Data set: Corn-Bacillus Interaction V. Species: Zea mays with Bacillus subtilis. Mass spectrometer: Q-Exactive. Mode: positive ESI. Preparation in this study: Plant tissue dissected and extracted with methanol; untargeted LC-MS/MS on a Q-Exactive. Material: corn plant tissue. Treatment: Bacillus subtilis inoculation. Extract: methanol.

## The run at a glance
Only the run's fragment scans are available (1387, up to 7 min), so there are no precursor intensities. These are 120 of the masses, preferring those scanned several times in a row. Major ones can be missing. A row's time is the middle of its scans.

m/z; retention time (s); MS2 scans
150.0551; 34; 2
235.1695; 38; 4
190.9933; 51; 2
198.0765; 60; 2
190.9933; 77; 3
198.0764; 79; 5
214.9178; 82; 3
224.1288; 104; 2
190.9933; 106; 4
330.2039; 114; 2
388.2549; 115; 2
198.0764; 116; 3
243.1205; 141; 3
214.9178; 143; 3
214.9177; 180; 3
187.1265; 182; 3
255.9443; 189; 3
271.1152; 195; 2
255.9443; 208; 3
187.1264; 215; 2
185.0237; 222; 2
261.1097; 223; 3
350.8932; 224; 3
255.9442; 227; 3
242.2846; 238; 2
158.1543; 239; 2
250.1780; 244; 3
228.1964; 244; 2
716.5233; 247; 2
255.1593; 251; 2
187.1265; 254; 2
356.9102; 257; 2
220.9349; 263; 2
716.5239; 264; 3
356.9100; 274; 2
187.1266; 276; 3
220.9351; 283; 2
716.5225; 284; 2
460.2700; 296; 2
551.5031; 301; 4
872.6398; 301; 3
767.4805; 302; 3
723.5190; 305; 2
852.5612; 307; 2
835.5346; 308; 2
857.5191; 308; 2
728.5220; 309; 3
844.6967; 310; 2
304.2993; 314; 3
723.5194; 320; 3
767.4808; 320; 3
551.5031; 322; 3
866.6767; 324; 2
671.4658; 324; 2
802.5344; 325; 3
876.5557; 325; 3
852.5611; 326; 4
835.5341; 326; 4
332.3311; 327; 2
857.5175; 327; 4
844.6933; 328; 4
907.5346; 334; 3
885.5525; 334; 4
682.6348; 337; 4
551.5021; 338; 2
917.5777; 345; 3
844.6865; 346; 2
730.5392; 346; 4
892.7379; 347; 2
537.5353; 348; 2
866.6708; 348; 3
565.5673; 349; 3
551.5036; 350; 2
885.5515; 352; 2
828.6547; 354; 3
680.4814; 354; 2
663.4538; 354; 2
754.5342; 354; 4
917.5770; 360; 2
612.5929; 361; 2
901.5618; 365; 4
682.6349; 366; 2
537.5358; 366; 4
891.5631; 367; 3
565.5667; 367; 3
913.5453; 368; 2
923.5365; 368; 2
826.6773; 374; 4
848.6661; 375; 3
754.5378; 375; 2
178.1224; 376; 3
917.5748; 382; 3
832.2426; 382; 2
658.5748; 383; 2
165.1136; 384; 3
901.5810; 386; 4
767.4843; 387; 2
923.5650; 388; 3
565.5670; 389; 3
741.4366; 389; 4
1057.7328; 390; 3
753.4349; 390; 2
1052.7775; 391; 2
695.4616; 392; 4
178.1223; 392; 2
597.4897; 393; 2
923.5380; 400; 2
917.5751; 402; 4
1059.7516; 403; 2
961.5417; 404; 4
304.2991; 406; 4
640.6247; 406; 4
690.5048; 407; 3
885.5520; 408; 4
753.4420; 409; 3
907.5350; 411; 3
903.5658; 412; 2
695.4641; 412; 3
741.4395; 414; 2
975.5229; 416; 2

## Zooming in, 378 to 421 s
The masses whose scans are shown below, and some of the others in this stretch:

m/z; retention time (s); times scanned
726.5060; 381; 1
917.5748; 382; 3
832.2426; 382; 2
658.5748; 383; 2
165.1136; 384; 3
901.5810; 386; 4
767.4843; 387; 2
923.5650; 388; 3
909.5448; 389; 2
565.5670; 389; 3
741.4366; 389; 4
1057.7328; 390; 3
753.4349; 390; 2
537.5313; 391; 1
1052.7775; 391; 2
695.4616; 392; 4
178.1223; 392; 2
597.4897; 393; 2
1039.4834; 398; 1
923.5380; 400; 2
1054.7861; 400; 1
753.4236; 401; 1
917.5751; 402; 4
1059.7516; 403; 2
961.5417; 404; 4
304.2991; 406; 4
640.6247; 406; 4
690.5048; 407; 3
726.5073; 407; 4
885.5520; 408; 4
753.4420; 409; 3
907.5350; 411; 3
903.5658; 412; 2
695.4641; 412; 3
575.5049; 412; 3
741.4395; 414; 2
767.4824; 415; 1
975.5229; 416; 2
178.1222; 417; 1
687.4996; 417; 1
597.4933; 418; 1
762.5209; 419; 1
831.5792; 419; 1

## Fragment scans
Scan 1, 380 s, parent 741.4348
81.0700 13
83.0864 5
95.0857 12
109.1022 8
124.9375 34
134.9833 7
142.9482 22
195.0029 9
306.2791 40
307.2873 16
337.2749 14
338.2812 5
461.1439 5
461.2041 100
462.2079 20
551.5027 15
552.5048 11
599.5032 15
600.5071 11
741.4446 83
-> Low-mass fragments fit 95.0857 C7H11+, 83.0864 C6H11+, 81.0700 C6H9+.

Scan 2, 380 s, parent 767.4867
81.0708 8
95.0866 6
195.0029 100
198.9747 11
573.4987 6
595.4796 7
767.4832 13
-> Ion C40H73NaO10P+, likely [M+Na]+ of C40H73O10P; structure open. Confidence 0.95. Class: Glycerophospholipids.
Peak assignments:
81.0708 C6H9+
195.0029 C3H9NaO6P+
767.4832 precursor

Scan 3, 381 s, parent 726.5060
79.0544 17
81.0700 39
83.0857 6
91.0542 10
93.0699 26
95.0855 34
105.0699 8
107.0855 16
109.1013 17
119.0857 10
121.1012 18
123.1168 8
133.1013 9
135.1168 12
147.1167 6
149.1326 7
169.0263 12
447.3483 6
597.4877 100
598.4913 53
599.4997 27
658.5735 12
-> Composition C38H74NNaO8P+; not identified further. This ion alone may not settle the call. Confidence 0.94.
Peak assignments:
79.0544 C6H7+
81.0700 C6H9+
83.0857 C6H11+
91.0542 C7H7+
93.0699 C7H9+
95.0855 C7H11+
105.0699 C8H9+
107.0855 C8H11+
109.1013 C8H13+
119.0857 C9H11+
121.1012 C9H13+
123.1168 C9H15+
133.1013 C10H13+
135.1168 C10H15+
147.1167 C11H15+
149.1326 C11H17+
447.3483 C28H47O4+
598.4913 C33H70NNaO4P+
599.4997 C37H68NaO4+

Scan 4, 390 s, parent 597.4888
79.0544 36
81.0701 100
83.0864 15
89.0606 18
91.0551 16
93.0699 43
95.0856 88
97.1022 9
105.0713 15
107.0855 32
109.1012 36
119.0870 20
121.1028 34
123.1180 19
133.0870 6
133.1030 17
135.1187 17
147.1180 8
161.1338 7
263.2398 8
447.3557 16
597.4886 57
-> Composition C39H65O4+; not identified further. Confidence 1.00. Class: Glycerolipids.
Peak assignments:
79.0544 C6H7+
81.0701 C6H9+
83.0864 C6H11+
91.0551 C7H7+
93.0699 C7H9+
95.0856 C7H11+
97.1022 C7H13+
107.0855 C8H11+
109.1012 C8H13+
597.4886 precursor

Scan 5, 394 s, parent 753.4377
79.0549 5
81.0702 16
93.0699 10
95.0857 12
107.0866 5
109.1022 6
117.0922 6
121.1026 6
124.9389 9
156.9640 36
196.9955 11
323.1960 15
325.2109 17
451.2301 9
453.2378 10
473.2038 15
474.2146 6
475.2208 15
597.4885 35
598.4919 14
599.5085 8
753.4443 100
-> Low-mass fragments fit 95.0857 C7H11+, 93.0699 C7H9+, 81.0702 C6H9+, 79.0549 C6H7+.

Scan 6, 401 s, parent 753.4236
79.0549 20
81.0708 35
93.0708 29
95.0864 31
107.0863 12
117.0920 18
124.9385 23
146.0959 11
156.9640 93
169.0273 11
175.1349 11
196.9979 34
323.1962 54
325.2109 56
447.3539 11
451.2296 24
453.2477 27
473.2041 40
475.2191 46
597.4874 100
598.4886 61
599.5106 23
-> Low-mass fragments fit 146.0959 C10H12N+, 117.0920 C6H13O2+, 107.0863 C8H11+, 95.0864 C7H11+, 93.0708 C7H9+, 81.0708 C6H9+, 79.0549 C6H7+.

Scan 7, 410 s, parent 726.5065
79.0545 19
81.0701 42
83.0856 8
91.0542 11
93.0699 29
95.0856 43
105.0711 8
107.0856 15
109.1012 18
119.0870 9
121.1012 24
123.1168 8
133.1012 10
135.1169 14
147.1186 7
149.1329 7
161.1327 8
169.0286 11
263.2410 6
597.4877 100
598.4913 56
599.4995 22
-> Composition C38H74NNaO8P+; not identified further. This ion alone may not settle the call. Confidence 0.94.
Peak assignments:
79.0545 C6H7+
81.0701 C6H9+
83.0856 C6H11+
91.0542 C7H7+
93.0699 C7H9+
95.0856 C7H11+
107.0856 C8H11+
109.1012 C8H13+
121.1012 C9H13+
123.1168 C9H15+
133.1012 C10H13+
135.1169 C10H15+
149.1329 C11H17+
161.1327 C12H17+
598.4913 C33H70NNaO4P+
599.4995 C37H68NaO4+

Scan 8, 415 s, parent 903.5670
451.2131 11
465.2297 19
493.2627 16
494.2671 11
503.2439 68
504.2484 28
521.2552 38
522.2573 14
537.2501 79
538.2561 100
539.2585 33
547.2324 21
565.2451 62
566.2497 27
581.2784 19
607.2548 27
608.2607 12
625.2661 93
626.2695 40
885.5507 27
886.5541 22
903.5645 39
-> Tentative composition C55H75N4O7+. This scan alone may not settle the call. Confidence 0.72.
Structure candidates for C55H74N4O7 [M+H]+, most likely first:
0.07 C=Cc1c(C)c2cc3nc(c4c5nc(cc6[nH]c(cc1[nH]2)c(C)c6CC)C(C)=C5C(=O)OC4(O)C(=O)OC)C(CCC(=O)OCC=C(C)CCCC(C)CCCC(C)CCCC(C)C)C3C
0.04 CCC1=C(C)C2=NC1=CC1=C(C)C3=C(O)C(O)(C(=O)OC)C(=C4NC(=CC5=NC(=C2)C(C(C)=O)=C5C)C(C)C4CCC(=O)OCC=C(C)CCCC(C)CCCC(C)CCCC(C)C)C3=N1
0.89 something else
Peak assignments:
537.2501 C32H33N4O4+
547.2324 C33H31N4O4+
565.2451 C33H33N4O5+
581.2784 C34H37N4O5+
607.2548 C35H35N4O6+
625.2661 C35H37N4O7+
885.5507 C55H73N4O6+
903.5645 precursor

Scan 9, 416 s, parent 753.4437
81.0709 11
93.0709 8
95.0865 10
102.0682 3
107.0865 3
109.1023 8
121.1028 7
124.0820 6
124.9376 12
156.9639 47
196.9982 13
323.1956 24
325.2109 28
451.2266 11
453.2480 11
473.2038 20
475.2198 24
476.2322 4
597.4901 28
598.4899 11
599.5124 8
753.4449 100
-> Low-mass fragments fit 107.0865 C8H11+, 95.0865 C7H11+, 93.0709 C7H9+, 81.0709 C6H9+.

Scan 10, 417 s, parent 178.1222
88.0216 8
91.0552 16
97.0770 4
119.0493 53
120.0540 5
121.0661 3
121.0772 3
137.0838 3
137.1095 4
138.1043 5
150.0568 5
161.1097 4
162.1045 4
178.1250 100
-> Mass differences fit C3H9N to 119.0493. Low-mass fragments fit 91.0552 C7H7+. Often a marker: 91.0552 (benzyl or tropylium); isomers are possible. Ranked ion formulas (unconfirmed): C11H16NO+ 0.38.

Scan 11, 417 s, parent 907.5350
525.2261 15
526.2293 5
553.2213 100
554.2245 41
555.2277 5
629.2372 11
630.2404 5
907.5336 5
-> Tentative composition C55H72N4NaO6+. Confidence 0.51.
Structure candidates for C55H72N4O6 [M+Na]+, most likely first:
0.13 Pheophytin-b, C=Cc1c(C)c2cc3nc(c4c5[nH]c(cc6nc(cc1[nH]2)C(C=O)=C6CC)c(C)c5C(=O)C4C(=O)OC)C(CCC(=O)OCC=C(C)CCCC(C)CCCC(C)CCCC(C)C)C3C
0.87 something else

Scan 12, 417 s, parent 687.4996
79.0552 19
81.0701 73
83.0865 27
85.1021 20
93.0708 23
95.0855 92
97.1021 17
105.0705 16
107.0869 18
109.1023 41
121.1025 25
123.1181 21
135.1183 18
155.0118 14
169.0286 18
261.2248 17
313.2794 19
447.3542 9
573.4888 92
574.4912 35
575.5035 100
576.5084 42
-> Ion C38H72O8P+, likely [M+H]+ of C38H71O8P; structure open. This scan alone may not settle the call. Confidence 0.76.
Structure candidates for C38H71O8P [M+H]+, most likely first:
0.15 CCCCCC=CCC=CCCCCCCCC(=O)OC(COC(=O)CCCCCCCCCCCCCCC)COP(=O)(O)OC
0.03 CCCCCCCC=CCCCCCCCC(=O)OCC(COP(=O)(O)OC)OC(=O)CCCCCCCC=CCCCCCCC
0.82 something else
Peak assignments:
79.0552 C6H7+
81.0701 C6H9+
83.0865 C6H11+
85.1021 C6H13+
93.0708 C7H9+
95.0855 C7H11+
97.1021 C7H13+
105.0705 C8H9+
573.4888 C37H65O4+
575.5035 C37H67O4+

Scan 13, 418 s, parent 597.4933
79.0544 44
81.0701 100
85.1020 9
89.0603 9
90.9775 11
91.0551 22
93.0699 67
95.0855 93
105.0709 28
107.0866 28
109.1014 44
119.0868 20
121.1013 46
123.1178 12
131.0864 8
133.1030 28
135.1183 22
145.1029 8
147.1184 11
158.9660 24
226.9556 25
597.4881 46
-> Low-mass fragments fit 131.0864 C10H11+, 123.1178 C9H15+, 121.1013 C9H13+, 109.1014 C8H13+, 95.0855 C7H11+, 93.0699 C7H9+, 91.0551 C7H7+, 89.0603 C4H9O2+, 85.1020 C6H13+, 81.0701 C6H9+, 79.0544 C6H7+. Often a marker: 91.0551 (benzyl or tropylium); isomers are possible.

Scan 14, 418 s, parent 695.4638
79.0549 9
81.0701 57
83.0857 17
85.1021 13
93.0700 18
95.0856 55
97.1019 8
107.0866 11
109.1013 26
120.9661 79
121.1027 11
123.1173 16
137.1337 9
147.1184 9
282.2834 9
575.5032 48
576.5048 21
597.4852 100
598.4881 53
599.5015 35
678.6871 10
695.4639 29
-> Ion C37H69NaO8P+, likely [M+Na]+ of C37H69O8P; structure open. Confidence 0.94. Class: Glycerophospholipids.
Peak assignments:
79.0549 C6H7+
81.0701 C6H9+
83.0857 C6H11+
85.1021 C6H13+
93.0700 C7H9+
95.0856 C7H11+
97.1019 C7H13+
109.1013 C8H13+
123.1173 C9H15+
575.5032 C35H68NaO4+
597.4852 C37H66NaO4+
599.5015 C37H68NaO4+
695.4639 precursor

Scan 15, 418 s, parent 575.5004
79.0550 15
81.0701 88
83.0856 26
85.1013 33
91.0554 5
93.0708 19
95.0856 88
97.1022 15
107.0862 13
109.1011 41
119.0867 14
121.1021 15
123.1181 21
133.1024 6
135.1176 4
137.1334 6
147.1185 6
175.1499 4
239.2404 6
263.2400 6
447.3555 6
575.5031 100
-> Low-mass fragments fit 137.1334 C10H17+, 135.1176 C10H15+, 121.1021 C9H13+, 109.1011 C8H13+, 107.0862 C8H11+, 97.1022 C7H13+, 95.0856 C7H11+, 93.0708 C7H9+, 85.1013 C6H13+, 83.0856 C6H11+, 81.0701 C6H9+, 79.0550 C6H7+.

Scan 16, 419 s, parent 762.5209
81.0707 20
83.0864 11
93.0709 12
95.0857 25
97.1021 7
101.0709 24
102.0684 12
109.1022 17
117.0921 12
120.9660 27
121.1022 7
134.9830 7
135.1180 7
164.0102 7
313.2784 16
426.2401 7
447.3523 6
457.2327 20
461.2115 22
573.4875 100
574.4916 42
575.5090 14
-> Low-mass fragments fit 121.1022 C9H13+, 109.1022 C8H13+, 101.0709 C4H9N2O+, 97.1021 C7H13+, 95.0857 C7H11+, 83.0864 C6H11+, 81.0707 C6H9+.

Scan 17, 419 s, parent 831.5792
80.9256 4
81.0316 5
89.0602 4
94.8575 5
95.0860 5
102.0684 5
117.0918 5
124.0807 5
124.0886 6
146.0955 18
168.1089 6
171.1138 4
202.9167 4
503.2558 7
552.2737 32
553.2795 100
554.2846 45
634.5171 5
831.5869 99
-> Low-mass fragments fit 117.0918 C6H13O2+, 95.0860 C7H11+.

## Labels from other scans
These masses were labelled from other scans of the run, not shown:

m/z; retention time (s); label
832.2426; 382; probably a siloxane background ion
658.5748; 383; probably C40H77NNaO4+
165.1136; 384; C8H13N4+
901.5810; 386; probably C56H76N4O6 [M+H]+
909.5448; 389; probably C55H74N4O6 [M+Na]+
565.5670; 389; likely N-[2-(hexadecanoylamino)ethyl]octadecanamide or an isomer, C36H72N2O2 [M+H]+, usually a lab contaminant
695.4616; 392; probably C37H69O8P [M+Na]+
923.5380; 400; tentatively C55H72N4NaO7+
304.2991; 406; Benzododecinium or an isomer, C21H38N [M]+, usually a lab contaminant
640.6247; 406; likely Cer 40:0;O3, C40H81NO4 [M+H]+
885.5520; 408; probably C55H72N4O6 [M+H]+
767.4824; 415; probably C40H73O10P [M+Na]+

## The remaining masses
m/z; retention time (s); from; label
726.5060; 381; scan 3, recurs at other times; probably C38H74NNaO8P+ (perhaps background, or a peak's tail)
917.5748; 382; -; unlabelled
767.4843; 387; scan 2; probably C40H73O10P [M+Na]+
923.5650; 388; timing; probably [M+Na]+ of the molecule that gives 901.5810 (C56H76N4O6)
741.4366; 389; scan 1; unlabelled
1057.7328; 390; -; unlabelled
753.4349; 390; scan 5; unlabelled
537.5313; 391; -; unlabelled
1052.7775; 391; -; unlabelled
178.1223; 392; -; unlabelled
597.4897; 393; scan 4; C39H65O4+
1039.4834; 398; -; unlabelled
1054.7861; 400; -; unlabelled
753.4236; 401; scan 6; unlabelled
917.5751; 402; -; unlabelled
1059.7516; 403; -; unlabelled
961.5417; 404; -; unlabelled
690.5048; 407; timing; probably [M+NH4]+ of the molecule that gives 695.4641 (C37H69O8P)
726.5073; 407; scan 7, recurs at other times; probably C38H74NNaO8P+ (perhaps background, or a peak's tail)
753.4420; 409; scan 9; unlabelled
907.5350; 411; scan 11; tentatively C55H72N4NaO6+
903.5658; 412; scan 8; tentatively C55H75N4O7+
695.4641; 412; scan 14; probably C37H69O8P [M+Na]+
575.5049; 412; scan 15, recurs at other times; unlabelled (perhaps background, or a peak's tail)
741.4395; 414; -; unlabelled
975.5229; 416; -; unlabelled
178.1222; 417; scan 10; unlabelled
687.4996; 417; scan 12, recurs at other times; probably C38H71O8P [M+H]+ (perhaps background, or a peak's tail)
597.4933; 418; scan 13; unlabelled
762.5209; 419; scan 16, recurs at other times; unlabelled (perhaps background, or a peak's tail)
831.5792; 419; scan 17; unlabelled

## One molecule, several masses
- At 386 s, 2 masses probably come from one molecule, C56H76N4O6: 901.5810 [M+H]+ and 923.5650 [M+Na]+.
- At 412 s, 2 masses probably come from one molecule, C37H69O8P: 695.4641 [M+Na]+ and 690.5048 [M+NH4]+.